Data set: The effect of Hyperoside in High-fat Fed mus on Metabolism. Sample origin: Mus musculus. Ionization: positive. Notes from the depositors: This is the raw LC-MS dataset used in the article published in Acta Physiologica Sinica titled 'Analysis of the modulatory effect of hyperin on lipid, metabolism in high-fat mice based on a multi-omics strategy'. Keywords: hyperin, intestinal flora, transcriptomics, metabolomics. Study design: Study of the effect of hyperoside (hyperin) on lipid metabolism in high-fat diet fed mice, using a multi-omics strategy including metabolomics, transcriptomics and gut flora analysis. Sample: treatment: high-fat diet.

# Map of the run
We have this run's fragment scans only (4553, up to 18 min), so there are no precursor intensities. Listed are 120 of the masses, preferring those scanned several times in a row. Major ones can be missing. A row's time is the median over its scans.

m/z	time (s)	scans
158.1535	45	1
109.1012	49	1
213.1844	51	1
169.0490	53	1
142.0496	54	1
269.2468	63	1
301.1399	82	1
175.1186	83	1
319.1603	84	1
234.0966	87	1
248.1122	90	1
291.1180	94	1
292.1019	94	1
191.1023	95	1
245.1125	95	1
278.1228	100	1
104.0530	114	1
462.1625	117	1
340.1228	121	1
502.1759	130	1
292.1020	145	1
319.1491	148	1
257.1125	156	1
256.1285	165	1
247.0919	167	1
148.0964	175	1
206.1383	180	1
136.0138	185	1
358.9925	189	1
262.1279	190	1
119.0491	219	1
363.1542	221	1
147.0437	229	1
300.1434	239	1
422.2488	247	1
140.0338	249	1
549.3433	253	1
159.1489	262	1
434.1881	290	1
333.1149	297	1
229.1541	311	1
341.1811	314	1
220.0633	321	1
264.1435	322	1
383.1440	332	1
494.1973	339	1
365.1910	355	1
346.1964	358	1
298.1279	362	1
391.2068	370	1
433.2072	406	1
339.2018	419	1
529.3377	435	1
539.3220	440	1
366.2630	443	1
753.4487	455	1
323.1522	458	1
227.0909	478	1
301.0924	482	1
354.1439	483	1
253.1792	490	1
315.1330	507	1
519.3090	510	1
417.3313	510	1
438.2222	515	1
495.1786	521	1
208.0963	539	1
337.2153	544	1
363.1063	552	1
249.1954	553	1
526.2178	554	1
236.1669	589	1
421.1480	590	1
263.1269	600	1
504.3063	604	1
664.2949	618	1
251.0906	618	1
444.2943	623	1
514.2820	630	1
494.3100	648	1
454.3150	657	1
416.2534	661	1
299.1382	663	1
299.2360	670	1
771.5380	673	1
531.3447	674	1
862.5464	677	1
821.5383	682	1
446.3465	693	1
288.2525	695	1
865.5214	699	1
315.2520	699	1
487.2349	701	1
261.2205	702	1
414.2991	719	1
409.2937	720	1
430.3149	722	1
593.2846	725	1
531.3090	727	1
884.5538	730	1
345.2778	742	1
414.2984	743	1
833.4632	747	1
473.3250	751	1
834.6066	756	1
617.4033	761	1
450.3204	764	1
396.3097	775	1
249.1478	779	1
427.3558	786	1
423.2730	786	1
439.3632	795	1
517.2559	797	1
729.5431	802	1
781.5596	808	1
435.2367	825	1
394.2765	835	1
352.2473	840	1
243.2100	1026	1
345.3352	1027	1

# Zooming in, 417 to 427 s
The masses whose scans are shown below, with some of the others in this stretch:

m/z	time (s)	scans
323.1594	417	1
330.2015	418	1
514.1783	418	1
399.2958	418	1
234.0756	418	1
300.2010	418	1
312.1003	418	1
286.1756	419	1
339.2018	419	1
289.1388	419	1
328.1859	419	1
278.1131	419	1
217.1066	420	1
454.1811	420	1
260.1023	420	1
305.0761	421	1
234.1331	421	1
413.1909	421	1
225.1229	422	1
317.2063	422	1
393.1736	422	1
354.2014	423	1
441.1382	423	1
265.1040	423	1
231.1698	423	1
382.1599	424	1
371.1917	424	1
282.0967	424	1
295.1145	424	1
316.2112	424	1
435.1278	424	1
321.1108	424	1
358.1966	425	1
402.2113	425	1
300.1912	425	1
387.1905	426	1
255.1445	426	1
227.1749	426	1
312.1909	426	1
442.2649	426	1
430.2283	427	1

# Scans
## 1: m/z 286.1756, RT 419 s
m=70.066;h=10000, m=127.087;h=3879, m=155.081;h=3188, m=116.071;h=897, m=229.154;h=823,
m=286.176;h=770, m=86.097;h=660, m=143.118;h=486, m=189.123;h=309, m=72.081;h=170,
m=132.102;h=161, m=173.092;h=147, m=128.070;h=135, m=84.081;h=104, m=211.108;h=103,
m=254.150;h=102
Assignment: Ion C13H24N3O4+, likely [M+H]+ of C13H23N3O4; structure open.
Possible structures for C13H23N3O4 [M+H]+ (probability): Gly-Pro-Ile, CCC(C)C(NC(=O)C1CCCN1C(=O)CN)C(=O)O (0.16) | Gly-Pro-Leu, CC(C)CC(NC(=O)C1CCCN1C(=O)CN)C(=O)O (0.10) | something else (0.74)
Peak formulas, by exact mass: 70.066 = C4H8N+ | 86.097 = C5H12N+ | 116.071 = C5H10NO2+ | 127.087 = C6H11N2O+ | 143.118 = C7H15N2O+ | 155.081 = C7H11N2O2+ | 229.154 = C11H21N2O3+ | 286.176 = precursor

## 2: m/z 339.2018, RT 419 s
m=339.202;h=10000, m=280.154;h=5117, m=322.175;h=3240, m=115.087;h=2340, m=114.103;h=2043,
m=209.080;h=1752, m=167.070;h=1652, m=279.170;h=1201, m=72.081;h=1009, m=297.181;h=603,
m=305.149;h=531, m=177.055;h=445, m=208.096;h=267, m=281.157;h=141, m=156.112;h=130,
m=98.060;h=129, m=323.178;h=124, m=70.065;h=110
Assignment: Ion C16H27N4O4+, likely [M+H]+ of C16H26N4O4; structure open.
Possible structures for C16H26N4O4 [M+H]+ (probability): COc1cc(CCC(=O)NCCCCN=C(N)N)cc(OC)c1O (in silico) (0.12) | something else (0.88)
Peak formulas, by exact mass: 72.081 = C4H10N+ | 114.103 = C5H12N3+ | 115.087 = C5H11N2O+ | 167.070 = C9H11O3+ | 177.055 = C10H9O3+ | 208.096 = C11H14NO3+ | 209.080 = C11H13O4+ | 279.170 = C15H23N2O3+ | 280.154 = C15H22NO4+ | 297.181 = C15H25N2O4+ | 322.175 = C16H24N3O4+ | 339.202 = precursor

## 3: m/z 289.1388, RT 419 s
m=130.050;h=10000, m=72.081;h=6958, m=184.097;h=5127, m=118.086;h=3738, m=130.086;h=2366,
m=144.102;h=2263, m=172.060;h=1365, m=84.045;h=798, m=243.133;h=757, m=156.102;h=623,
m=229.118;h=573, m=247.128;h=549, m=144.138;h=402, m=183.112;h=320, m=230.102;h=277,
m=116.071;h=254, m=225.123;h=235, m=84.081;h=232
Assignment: Ion C12H21N2O6+, likely [M+H]+ of C12H20N2O6; structure open. Likely class: Carboxylic acids and derivatives.
Possible structures for C12H20N2O6 [M+H]+ (probability): CC(=O)NC(CCC(=O)NC(C(=O)O)C(C)C)C(=O)O (in silico) (0.22) | something else (0.78)
Peak formulas, by exact mass: 72.081 = C4H10N+ | 84.045 = C4H6NO+ | 118.086 = C5H12NO2+ | 130.050 = C5H8NO3+ | 130.086 = C6H12NO2+ | 144.102 = C7H14NO2+ | 144.138 = C8H18NO+ | 156.102 = C8H14NO2+ | 172.060 = C7H10NO4+ | 184.097 = C9H14NO3+ | 229.118 = C10H17N2O4+ | 243.133 = C11H19N2O4+ | 247.128 = C10H19N2O5+

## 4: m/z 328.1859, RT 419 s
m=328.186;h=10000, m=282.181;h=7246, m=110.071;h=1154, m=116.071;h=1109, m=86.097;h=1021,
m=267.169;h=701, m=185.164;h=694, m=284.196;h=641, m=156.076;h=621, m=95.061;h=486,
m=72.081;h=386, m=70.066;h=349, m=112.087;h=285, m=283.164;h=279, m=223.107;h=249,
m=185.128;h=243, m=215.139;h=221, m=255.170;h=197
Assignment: Ion C15H26N3O5+, likely [M+H]+ of C15H25N3O5; structure open.
Possible structures for C15H25N3O5 [M+H]+ (probability): O=C(CCCCCCC(O)CO)NC(Cc1cnc[nH]1)C(=O)O (in silico) (0.11) | something else (0.89)
Peak formulas, by exact mass: 70.066 = C4H8N+ | 72.081 = C4H10N+ | 86.097 = C5H12N+ | 95.061 = C5H7N2+ | 110.071 = C5H8N3+ | 116.071 = C5H10NO2+ | 156.076 = C6H10N3O2+ | 185.164 = C10H21N2O+ | 267.169 = C14H23N2O3+ | 282.181 = C14H24N3O3+ | 284.196 = C14H26N3O3+ | 328.186 = precursor

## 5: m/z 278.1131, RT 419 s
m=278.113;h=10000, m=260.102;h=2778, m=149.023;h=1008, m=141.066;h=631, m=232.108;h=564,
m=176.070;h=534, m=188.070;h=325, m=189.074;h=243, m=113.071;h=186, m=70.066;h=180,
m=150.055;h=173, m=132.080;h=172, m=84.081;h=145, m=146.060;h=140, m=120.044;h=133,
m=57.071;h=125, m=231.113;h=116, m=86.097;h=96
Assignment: Ion formula C13H16N3O4+; adduct and structure open.
Peak formulas, by exact mass: 57.071 = C4H9+ | 70.066 = C4H8N+ | 84.081 = C5H10N+ | 113.071 = C5H9N2O+ | 120.044 = C7H6NO+ | 132.080 = C9H10N+ | 141.066 = C6H9N2O2+ | 146.060 = C9H8NO+ | 149.023 = C8H5O3+ | 150.055 = C8H8NO2+ | 176.070 = C10H10NO2+ | 188.070 = C11H10NO2+ | 232.108 = C12H14N3O2+ | 260.102 = C13H14N3O3+ | 278.113 = precursor

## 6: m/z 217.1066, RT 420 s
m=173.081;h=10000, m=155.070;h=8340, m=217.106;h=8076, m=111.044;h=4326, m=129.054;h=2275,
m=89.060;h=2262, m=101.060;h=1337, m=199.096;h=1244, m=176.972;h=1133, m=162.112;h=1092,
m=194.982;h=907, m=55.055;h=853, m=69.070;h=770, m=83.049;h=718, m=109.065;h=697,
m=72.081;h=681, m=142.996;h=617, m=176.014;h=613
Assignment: Ion formula C10H17O5+; adduct and structure open.
Peak formulas, by exact mass: 55.055 = C4H7+ | 69.070 = C5H9+ | 83.049 = C5H7O+ | 89.060 = C4H9O2+ | 101.060 = C5H9O2+ | 109.065 = C7H9O+ | 111.044 = C6H7O2+ | 129.054 = C6H9O3+ | 155.070 = C8H11O3+ | 173.081 = C8H13O4+ | 199.096 = C10H15O4+ | 217.106 = precursor

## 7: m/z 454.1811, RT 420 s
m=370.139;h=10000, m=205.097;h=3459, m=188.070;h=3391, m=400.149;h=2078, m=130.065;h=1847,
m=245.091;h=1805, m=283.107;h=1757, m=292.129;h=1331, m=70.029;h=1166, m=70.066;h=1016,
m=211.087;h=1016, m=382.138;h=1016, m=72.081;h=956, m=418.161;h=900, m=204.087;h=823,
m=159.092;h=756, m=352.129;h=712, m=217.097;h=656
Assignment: Ion C20H28N3O9+, likely [M+H]+ of C20H27N3O9; structure open.
Possible structures for C20H27N3O9 [M+H]+ (probability): O=C(O)C(Cc1c[nH]c2ccccc12)NC(=O)C(CO)NCC(=O)C(O)C(O)C(O)CO (in silico) (0.11) | O=C(O)C(Cc1c[nH]c2ccccc12)NC(=O)C(CO)NCC1(O)OC(CO)C(O)C1O (in silico) (0.03) | something else (0.86)
Peak formulas, by exact mass: 70.029 = C3H4NO+ | 70.066 = C4H8N+ | 72.081 = C4H10N+ | 130.065 = C9H8N+ | 159.092 = C10H11N2+ | 188.070 = C11H10NO2+ | 204.087 = C8H14NO5+ | 205.097 = C11H13N2O2+ | 211.087 = C13H11N2O+ | 217.097 = C12H13N2O2+ | 245.091 = C13H13N2O3+ | 292.129 = C14H18N3O4+ | 352.129 = C19H18N3O4+ | 370.139 = C19H20N3O5+ | 382.138 = C17H22N2O8+• | 400.149 = C20H22N3O6+ | 418.161 = C20H24N3O7+

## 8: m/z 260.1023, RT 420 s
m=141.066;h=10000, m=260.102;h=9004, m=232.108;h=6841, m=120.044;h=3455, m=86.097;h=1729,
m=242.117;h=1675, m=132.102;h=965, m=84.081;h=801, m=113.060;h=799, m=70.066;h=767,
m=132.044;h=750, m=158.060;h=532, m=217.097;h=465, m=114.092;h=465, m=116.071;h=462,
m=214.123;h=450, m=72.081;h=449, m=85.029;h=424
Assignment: Ion formula C13H14N3O3+; adduct and structure open. This ion alone may not settle the call.
Peak formulas, by exact mass: 70.066 = C4H8N+ | 84.081 = C5H10N+ | 85.029 = C4H5O2+ | 113.060 = C6H9O2+ | 116.071 = C5H10NO2+ | 120.044 = C7H6NO+ | 132.044 = C8H6NO+ | 141.066 = C6H9N2O2+ | 158.060 = C10H8NO+ | 217.097 = C12H13N2O2+ | 232.108 = C12H14N3O2+ | 260.102 = precursor

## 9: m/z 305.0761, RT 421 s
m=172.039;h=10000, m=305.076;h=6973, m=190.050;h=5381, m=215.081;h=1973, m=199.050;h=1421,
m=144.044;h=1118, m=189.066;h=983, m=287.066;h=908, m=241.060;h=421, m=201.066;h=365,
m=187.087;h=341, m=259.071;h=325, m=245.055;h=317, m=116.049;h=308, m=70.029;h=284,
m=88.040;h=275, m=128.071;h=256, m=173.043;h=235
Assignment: Ion C14H13N2O6+, likely [M+H]+ of C14H12N2O6; structure open.
Possible structures for C14H12N2O6 [M+H]+ (probability): 2-(2-oxo-1,2-dihydroquinoline-4-carboxamido)succinic acid, O=C(O)CC(NC(=O)c1cc(O)nc2ccccc12)C(=O)O (0.18) | something else (0.82)
Peak formulas, by exact mass: 144.044 = C9H6NO+ | 172.039 = C10H6NO2+ | 189.066 = C10H9N2O2+ | 190.050 = C10H8NO3+ | 199.050 = C11H7N2O2+ | 215.081 = C12H11N2O2+ | 241.060 = C13H9N2O3+ | 287.066 = C14H11N2O5+ | 305.076 = precursor

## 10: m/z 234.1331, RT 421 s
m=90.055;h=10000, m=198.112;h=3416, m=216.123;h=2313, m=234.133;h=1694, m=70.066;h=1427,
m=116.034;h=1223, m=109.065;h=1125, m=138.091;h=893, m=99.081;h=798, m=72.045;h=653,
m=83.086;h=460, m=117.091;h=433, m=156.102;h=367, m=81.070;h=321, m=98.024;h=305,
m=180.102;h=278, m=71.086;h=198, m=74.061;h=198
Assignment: Ion C10H20NO5+, likely [M+H]+ of C10H19NO5; structure open.
Possible structures for C10H19NO5 [M+H]+ (probability): CC(O)C(C)(C)C(O)C(=O)NCCC(=O)O (0.20) | CCC(C)(CO)C(O)C(=O)NCCC(=O)O (in silico) (0.10) | CC(C)(CCO)C(O)C(=O)NCCC(=O)O (0.03) | something else (0.67)
Peak formulas, by exact mass: 70.066 = C4H8N+ | 72.045 = C3H6NO+ | 83.086 = C6H11+ | 90.055 = C3H8NO2+ | 99.081 = C6H11O+ | 109.065 = C7H9O+ | 116.034 = C4H6NO3+ | 117.091 = C6H13O2+ | 138.091 = C8H12NO+ | 198.112 = C10H16NO3+ | 216.123 = C10H18NO4+ | 234.133 = precursor

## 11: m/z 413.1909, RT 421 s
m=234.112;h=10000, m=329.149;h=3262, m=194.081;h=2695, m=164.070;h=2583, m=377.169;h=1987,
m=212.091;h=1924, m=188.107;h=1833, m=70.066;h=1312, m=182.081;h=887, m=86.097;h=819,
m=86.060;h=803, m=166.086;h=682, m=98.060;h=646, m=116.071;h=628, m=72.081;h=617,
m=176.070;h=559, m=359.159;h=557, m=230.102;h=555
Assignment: Ion C19H29N2O8+, likely [M+H]+ of C19H28N2O8; structure open. Likely class: Carboxylic acids and derivatives.
Peak formulas, by exact mass: 70.066 = C4H8N+ | 72.081 = C4H10N+ | 86.060 = C4H8NO+ | 86.097 = C5H12N+ | 98.060 = C5H8NO+ | 116.071 = C5H10NO2+ | 164.070 = C9H10NO2+ | 166.086 = C9H12NO2+ | 176.070 = C10H10NO2+ | 182.081 = C9H12NO3+ | 188.107 = C12H14NO+ | 194.081 = C10H12NO3+ | 212.091 = C10H14NO4+ | 230.102 = C10H16NO5+ | 234.112 = C13H16NO3+ | 329.149 = C18H21N2O4+

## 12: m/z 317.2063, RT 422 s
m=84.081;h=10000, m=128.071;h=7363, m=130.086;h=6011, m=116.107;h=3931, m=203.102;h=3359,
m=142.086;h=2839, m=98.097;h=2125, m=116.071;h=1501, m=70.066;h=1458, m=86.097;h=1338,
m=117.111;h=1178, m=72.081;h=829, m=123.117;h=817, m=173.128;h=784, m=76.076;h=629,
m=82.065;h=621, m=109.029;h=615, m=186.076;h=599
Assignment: Ion C15H29N2O5+, likely [M+H]+ of C15H28N2O5; structure open. Likely class: Carboxylic acids and derivatives.
Peak formulas, by exact mass: 70.066 = C4H8N+ | 72.081 = C4H10N+ | 76.076 = C3H10NO+ | 82.065 = C5H8N+ | 84.081 = C5H10N+ | 86.097 = C5H12N+ | 98.097 = C6H12N+ | 109.029 = C6H5O2+ | 116.071 = C5H10NO2+ | 116.107 = C6H14NO+ | 123.117 = C9H15+ | 128.071 = C6H10NO2+ | 130.086 = C6H12NO2+ | 142.086 = C7H12NO2+ | 173.128 = C8H17N2O2+ | 186.076 = C8H12NO4+ | 203.102 = C8H15N2O4+

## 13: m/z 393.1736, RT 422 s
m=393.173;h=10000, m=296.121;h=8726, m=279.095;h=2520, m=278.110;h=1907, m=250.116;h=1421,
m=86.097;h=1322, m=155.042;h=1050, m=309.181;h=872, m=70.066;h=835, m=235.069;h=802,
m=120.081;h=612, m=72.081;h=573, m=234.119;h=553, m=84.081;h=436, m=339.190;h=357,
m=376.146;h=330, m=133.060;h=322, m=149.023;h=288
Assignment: Ion C16H26N4NaO6+, likely [M+Na]+ of C16H26N4O6; structure open.
Peak formulas, by exact mass: 70.066 = C4H8N+ | 72.081 = C4H10N+ | 84.081 = C5H10N+ | 86.097 = C5H12N+ | 120.081 = C8H10N+ | 155.042 = C4H8N2NaO3+ | 235.069 = C9H12N2NaO4+ | 250.116 = C10H17N3NaO3+ | 278.110 = C11H17N3NaO4+ | 279.095 = C11H16N2NaO5+ | 296.121 = C11H19N3NaO5+ | 309.181 = C16H25N2O4+ | 393.173 = precursor

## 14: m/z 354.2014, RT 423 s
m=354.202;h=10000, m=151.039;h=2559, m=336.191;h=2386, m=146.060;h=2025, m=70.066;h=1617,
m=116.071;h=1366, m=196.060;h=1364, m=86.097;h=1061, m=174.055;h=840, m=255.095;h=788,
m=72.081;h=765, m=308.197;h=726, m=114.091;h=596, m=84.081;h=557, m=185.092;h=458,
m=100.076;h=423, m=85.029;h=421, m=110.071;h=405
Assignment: Ion formula C17H28N3O5+; adduct and structure open.
Peak formulas, by exact mass: 70.066 = C4H8N+ | 72.081 = C4H10N+ | 84.081 = C5H10N+ | 85.029 = C4H5O2+ | 86.097 = C5H12N+ | 100.076 = C5H10NO+ | 110.071 = C5H8N3+ | 114.091 = C6H12NO+ | 116.071 = C5H10NO2+ | 146.060 = C9H8NO+ | 151.039 = C8H7O3+ | 174.055 = C10H8NO2+ | 185.092 = C8H13N2O3+ | 196.060 = C9H10NO4+ | 308.197 = C16H26N3O3+ | 336.191 = C17H26N3O4+ | 354.202 = precursor

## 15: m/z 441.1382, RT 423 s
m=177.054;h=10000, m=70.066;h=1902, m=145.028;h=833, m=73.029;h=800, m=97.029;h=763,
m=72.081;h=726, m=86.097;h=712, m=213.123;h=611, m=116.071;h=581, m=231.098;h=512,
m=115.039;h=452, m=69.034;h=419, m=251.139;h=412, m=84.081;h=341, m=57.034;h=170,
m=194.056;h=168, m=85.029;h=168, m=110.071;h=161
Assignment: Small ions: 116.071 C5H10NO2+, 97.029 C5H5O2+, 86.097 C5H12N+.

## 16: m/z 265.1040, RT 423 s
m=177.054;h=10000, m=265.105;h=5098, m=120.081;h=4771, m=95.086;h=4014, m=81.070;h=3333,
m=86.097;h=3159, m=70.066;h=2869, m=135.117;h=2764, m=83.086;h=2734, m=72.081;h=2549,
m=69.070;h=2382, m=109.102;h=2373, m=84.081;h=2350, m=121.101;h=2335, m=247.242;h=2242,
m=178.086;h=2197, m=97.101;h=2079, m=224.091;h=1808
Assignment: Small ions: 135.117 C10H15+, 121.101 C9H13+, 120.081 C8H10N+, 97.101 C7H13+, 95.086 C7H11+, 83.086 C6H11+, 81.070 C6H9+. Commonly read as 120.081 (phenylalanine immonium), though other structures fit.

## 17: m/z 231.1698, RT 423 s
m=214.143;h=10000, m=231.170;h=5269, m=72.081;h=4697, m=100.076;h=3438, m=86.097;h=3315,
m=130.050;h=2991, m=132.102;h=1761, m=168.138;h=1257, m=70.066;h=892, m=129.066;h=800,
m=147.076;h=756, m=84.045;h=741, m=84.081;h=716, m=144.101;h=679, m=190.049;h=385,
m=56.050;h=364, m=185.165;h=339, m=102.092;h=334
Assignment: Ion C11H23N2O3+, likely [M+H]+ of C11H22N2O3; structure open. Likely class: Carboxylic acids and derivatives.
Possible structures for C11H22N2O3 [M+H]+ (probability): 2-(5-aminopentanoylamino)-4-methylpentanoic acid, CC(C)CC(NC(=O)CCCCN)C(=O)O (0.36) | something else (0.64)
Peak formulas, by exact mass: 70.066 = C4H8N+ | 72.081 = C4H10N+ | 84.045 = C4H6NO+ | 84.081 = C5H10N+ | 86.097 = C5H12N+ | 100.076 = C5H10NO+ | 129.066 = C5H9N2O2+ | 130.050 = C5H8NO3+ | 132.102 = C6H14NO2+ | 144.101 = C7H14NO2+ | 147.076 = C5H11N2O3+ | 168.138 = C10H18NO+ | 214.143 = C11H20NO3+ | 231.170 = precursor

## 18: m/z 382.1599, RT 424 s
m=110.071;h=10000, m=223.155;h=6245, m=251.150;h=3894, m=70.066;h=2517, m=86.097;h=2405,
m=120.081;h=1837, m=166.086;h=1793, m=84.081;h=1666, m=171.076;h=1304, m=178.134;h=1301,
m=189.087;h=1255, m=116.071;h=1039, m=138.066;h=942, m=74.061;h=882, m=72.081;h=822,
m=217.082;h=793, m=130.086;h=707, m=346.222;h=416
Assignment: Ion formula probably C17H24N3O7+. This spectrum alone may not be enough to confirm it.
Possible structures for C17H23N3O7 [M+H]+ (probability): Asp-Thr-Phe, CC(O)C(NC(=O)C(N)CC(=O)O)C(=O)NC(Cc1ccccc1)C(=O)O (0.05) | Ser-Glu-Phe, NC(CO)C(=O)NC(CCC(=O)O)C(=O)NC(Cc1ccccc1)C(=O)O (0.04) | Glu-Ser-Phe, NC(CCC(=O)O)C(=O)NC(CO)C(=O)NC(Cc1ccccc1)C(=O)O (0.03) | something else (0.88)
Peak formulas, by exact mass: 70.066 = C4H8N+ | 72.081 = C4H10N+ | 74.061 = C3H8NO+ | 84.081 = C5H10N+ | 86.097 = C5H12N+ | 110.071 = C5H8N3+ | 116.071 = C5H10NO2+ | 120.081 = C8H10N+ | 130.086 = C6H12NO2+ | 138.066 = C6H8N3O+ | 166.086 = C9H12NO2+ | 171.076 = C7H11N2O3+ | 178.134 = C10H16N3+ | 189.087 = C7H13N2O4+ | 217.082 = C8H13N2O5+

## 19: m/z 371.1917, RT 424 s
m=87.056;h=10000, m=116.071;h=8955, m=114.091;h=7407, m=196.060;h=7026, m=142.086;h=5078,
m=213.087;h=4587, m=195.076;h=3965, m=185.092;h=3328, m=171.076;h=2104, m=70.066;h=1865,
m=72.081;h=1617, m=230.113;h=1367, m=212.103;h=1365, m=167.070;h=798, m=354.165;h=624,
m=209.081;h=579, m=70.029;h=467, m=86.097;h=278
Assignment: Comes out with scan 13, and together they fit one molecule, C16H26N4O6, as [M+Na]+ there and [M+H]+ here. The ion is then C16H27N4O6+.
Possible structures for C16H26N4O6 [M+H]+ (probability): CC(=O)NC(C(=O)NC(CC(N)=O)C(=O)N1CCCC1C(=O)O)C(C)C (in silico) (0.10) | something else (0.90)
Peak formulas, by exact mass: 70.029 = C3H4NO+ | 70.066 = C4H8N+ | 72.081 = C4H10N+ | 87.056 = C3H7N2O+ | 114.091 = C6H12NO+ | 116.071 = C5H10NO2+ | 142.086 = C7H12NO2+ | 167.070 = C9H11O3+ | 171.076 = C7H11N2O3+ | 185.092 = C8H13N2O3+ | 195.076 = C9H11N2O3+ | 196.060 = C9H10NO4+ | 209.081 = C11H13O4+ | 212.103 = C9H14N3O3+ | 213.087 = C9H13N2O4+ | 230.113 = C9H16N3O4+ | 354.165 = C16H24N3O6+

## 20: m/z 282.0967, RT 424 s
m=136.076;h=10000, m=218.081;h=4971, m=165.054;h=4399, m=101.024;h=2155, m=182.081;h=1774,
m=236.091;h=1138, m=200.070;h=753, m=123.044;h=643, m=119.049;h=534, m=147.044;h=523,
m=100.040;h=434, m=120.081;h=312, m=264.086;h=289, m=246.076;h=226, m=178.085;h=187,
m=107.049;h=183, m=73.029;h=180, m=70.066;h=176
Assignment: Likely O=C(O)CCC(=O)NC(Cc1ccc(O)cc1)C(=O)O (C13H15NO6, [M+H]+).
Possible structures for C13H15NO6 [M+H]+ (probability): O=C(O)CCC(=O)NC(Cc1ccc(O)cc1)C(=O)O (0.74) | something else (0.26)
Peak formulas, by exact mass: 100.040 = C4H6NO2+ | 101.024 = C4H5O3+ | 119.049 = C8H7O+ | 123.044 = C7H7O2+ | 136.076 = C8H10NO+ tyrosine immonium | 147.044 = C9H7O2+ | 165.054 = C9H9O3+ | 182.081 = C9H12NO3+ | 200.070 = C12H10NO2+ | 218.081 = C12H12NO3+ | 236.091 = C12H14NO4+

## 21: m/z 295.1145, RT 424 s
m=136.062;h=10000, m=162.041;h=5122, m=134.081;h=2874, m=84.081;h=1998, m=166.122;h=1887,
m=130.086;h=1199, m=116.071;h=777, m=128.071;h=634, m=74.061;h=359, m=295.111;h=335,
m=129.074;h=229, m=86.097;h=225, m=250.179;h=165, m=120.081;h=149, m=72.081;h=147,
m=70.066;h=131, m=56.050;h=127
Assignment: Ion C11H15N6O4+, likely [M+H]+ of C11H14N6O4; structure open.
Possible structures for C11H14N6O4 [M+H]+ (probability): COC(=O)C(NC(=O)Nc1ncnc2nc[nH]c12)C(C)O (in silico) (0.21) | something else (0.79)
Peak formulas, by exact mass: 84.081 = C5H10N+ | 116.071 = C5H10NO2+ | 128.071 = C6H10NO2+ | 130.086 = C6H12NO2+ | 134.081 = C5H12NO3+ | 136.062 = C5H6N5+ | 162.041 = C6H4N5O+

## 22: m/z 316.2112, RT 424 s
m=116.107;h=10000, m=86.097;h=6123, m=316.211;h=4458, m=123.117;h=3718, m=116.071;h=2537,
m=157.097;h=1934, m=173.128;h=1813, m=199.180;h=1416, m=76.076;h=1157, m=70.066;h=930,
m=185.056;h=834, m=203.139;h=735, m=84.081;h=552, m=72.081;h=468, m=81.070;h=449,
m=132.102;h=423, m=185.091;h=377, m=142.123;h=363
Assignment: Ion formula probably C16H30NO5+.
Possible structures for C16H29NO5 [M+H]+ (probability): CCCON1C(C)(C)CC(OC(=O)CCC(=O)O)CC1(C)C (0.14) | CC(C)(C)OC(=O)N(CCCCCC=O)C(=O)OC(C)(C)C (0.04) | something else (0.82)
Peak formulas, by exact mass: 70.066 = C4H8N+ | 72.081 = C4H10N+ | 76.076 = C3H10NO+ | 81.070 = C6H9+ | 84.081 = C5H10N+ | 86.097 = C5H12N+ | 116.071 = C5H10NO2+ | 116.107 = C6H14NO+ | 123.117 = C9H15+ | 132.102 = C6H14NO2+ | 316.211 = precursor

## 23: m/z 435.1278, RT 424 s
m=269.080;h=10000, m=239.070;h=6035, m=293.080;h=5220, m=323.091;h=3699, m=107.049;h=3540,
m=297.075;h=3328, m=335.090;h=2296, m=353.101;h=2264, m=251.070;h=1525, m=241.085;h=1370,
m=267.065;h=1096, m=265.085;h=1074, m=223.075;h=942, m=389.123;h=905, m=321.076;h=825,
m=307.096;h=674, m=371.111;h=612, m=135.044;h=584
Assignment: Ion formula C21H23O10+; adduct and structure open.
Peak formulas, by exact mass: 107.049 = C7H7O+ | 135.044 = C8H7O2+ | 223.075 = C15H11O2+ | 239.070 = C15H11O3+ | 241.085 = C15H13O3+ | 251.070 = C16H11O3+ | 265.085 = C17H13O3+ | 267.065 = C16H11O4+ | 269.080 = C16H13O4+ | 293.080 = C18H13O4+ | 297.075 = C17H13O5+ | 307.096 = C19H15O4+ | 321.076 = C19H13O5+ | 323.091 = C19H15O5+ | 335.090 = C20H15O5+ | 353.101 = C20H17O6+ | 371.111 = C20H19O7+ | 389.123 = C20H21O8+

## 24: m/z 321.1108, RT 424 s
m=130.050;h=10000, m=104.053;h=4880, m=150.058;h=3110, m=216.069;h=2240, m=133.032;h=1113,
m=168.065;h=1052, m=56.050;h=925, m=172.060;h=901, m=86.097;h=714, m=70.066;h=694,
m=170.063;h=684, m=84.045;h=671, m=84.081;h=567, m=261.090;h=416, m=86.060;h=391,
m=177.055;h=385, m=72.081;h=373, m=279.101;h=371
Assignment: Ion C12H21N2O6S+, likely [M+H]+ of C12H20N2O6S; structure open.
Possible structures for C12H20N2O6S [M+H]+ (probability): CSCCC(NC(=O)CCC(NC(C)=O)C(=O)O)C(=O)O (in silico) (0.22) | something else (0.78)
Peak formulas, by exact mass: 56.050 = C3H6N+ | 70.066 = C4H8N+ | 84.045 = C4H6NO+ | 84.081 = C5H10N+ | 86.097 = C5H12N+ | 104.053 = C4H10NS+ | 130.050 = C5H8NO3+ | 133.032 = C5H9O2S+ | 150.058 = C5H12NO2S+ | 168.065 = C8H10NO3+ | 170.063 = C8H12NOS+ | 172.060 = C7H10NO4+ | 216.069 = C9H14NO3S+ | 261.090 = C10H17N2O4S+

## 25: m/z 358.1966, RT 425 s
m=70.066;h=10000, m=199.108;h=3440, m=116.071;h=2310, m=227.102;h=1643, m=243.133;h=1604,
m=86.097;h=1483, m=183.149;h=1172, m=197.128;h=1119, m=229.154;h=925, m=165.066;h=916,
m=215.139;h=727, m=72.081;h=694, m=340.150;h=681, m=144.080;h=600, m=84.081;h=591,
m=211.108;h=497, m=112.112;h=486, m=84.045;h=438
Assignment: Ion C16H28N3O6+, likely [M+H]+ of C16H27N3O6; structure open. Likely class: Carboxylic acids and derivatives.
Possible structures for C16H27N3O6 [M+H]+ (probability): Glu-Leu-Pro, CC(C)CC(NC(=O)C(N)CCC(=O)O)C(=O)N1CCCC1C(=O)O (0.09) | Ile-Glu-Pro, CCC(C)C(N)C(=O)NC(CCC(=O)O)C(=O)N1CCCC1C(=O)O (0.05) | Leu-Glu-Pro, CC(C)CC(N)C(=O)NC(CCC(=O)O)C(=O)N1CCCC1C(=O)O (0.04) | Glu-Ile-Pro, CCC(C)C(NC(=O)C(N)CCC(=O)O)C(=O)N1CCCC1C(=O)O (0.03) | something else (0.79)
Peak formulas, by exact mass: 70.066 = C4H8N+ | 72.081 = C4H10N+ | 84.045 = C4H6NO+ | 84.081 = C5H10N+ | 86.097 = C5H12N+ | 112.112 = C7H14N+ | 116.071 = C5H10NO2+ | 144.080 = C10H10N+ | 165.066 = C8H9N2O2+ | 183.149 = C10H19N2O+ | 197.128 = C10H17N2O2+ | 199.108 = C9H15N2O3+ | 211.108 = C10H15N2O3+ | 215.139 = C10H19N2O3+ | 227.102 = C10H15N2O4+ | 229.154 = C11H21N2O3+ | 243.133 = C11H19N2O4+

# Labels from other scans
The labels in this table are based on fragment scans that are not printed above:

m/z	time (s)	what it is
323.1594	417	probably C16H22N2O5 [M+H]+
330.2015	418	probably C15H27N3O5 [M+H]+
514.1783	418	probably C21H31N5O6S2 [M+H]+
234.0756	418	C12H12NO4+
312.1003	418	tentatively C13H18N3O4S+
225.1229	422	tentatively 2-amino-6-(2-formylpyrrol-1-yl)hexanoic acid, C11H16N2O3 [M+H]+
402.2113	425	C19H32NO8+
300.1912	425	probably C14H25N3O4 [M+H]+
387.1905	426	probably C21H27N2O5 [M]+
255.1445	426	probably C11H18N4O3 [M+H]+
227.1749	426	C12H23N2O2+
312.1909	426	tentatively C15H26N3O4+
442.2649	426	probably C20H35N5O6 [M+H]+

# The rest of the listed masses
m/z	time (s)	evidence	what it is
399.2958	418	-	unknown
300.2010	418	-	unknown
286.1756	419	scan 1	probably C13H23N3O4 [M+H]+
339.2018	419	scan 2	probably C16H26N4O4 [M+H]+
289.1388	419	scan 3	probably C12H20N2O6 [M+H]+
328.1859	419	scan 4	probably C15H25N3O5 [M+H]+
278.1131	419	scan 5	C13H16N3O4+
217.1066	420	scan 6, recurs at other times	C10H17O5+ (perhaps background, or a peak's tail)
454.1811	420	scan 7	probably C20H27N3O9 [M+H]+
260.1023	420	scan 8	probably C13H14N3O3+
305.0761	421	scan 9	probably C14H12N2O6 [M+H]+
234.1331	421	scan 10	probably C10H19NO5 [M+H]+
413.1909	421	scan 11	probably C19H28N2O8 [M+H]+
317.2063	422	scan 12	probably C15H28N2O5 [M+H]+
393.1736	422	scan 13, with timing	probably [M+Na]+ of the molecule that gives 371.1917 (C16H26N4O6)
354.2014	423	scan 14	C17H28N3O5+
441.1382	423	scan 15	unknown
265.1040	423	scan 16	unknown
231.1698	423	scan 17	probably C11H22N2O3 [M+H]+
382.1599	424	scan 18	tentatively C17H24N3O7+
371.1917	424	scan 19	probably C16H26N4O6 [M+H]+
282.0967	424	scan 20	likely O=C(O)CCC(=O)NC(Cc1ccc(O)cc1)C(=O)O, C13H15NO6 [M+H]+
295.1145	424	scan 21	probably C11H14N6O4 [M+H]+
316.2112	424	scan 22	tentatively C16H30NO5+
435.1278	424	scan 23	C21H23O10+
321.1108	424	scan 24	probably C12H20N2O6S [M+H]+
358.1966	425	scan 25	probably C16H27N3O6 [M+H]+
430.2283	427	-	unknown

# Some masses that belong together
- At 424 s, 2 masses probably come from one molecule, C16H26N4O6: 371.1917 [M+H]+ and 393.1736 [M+Na]+.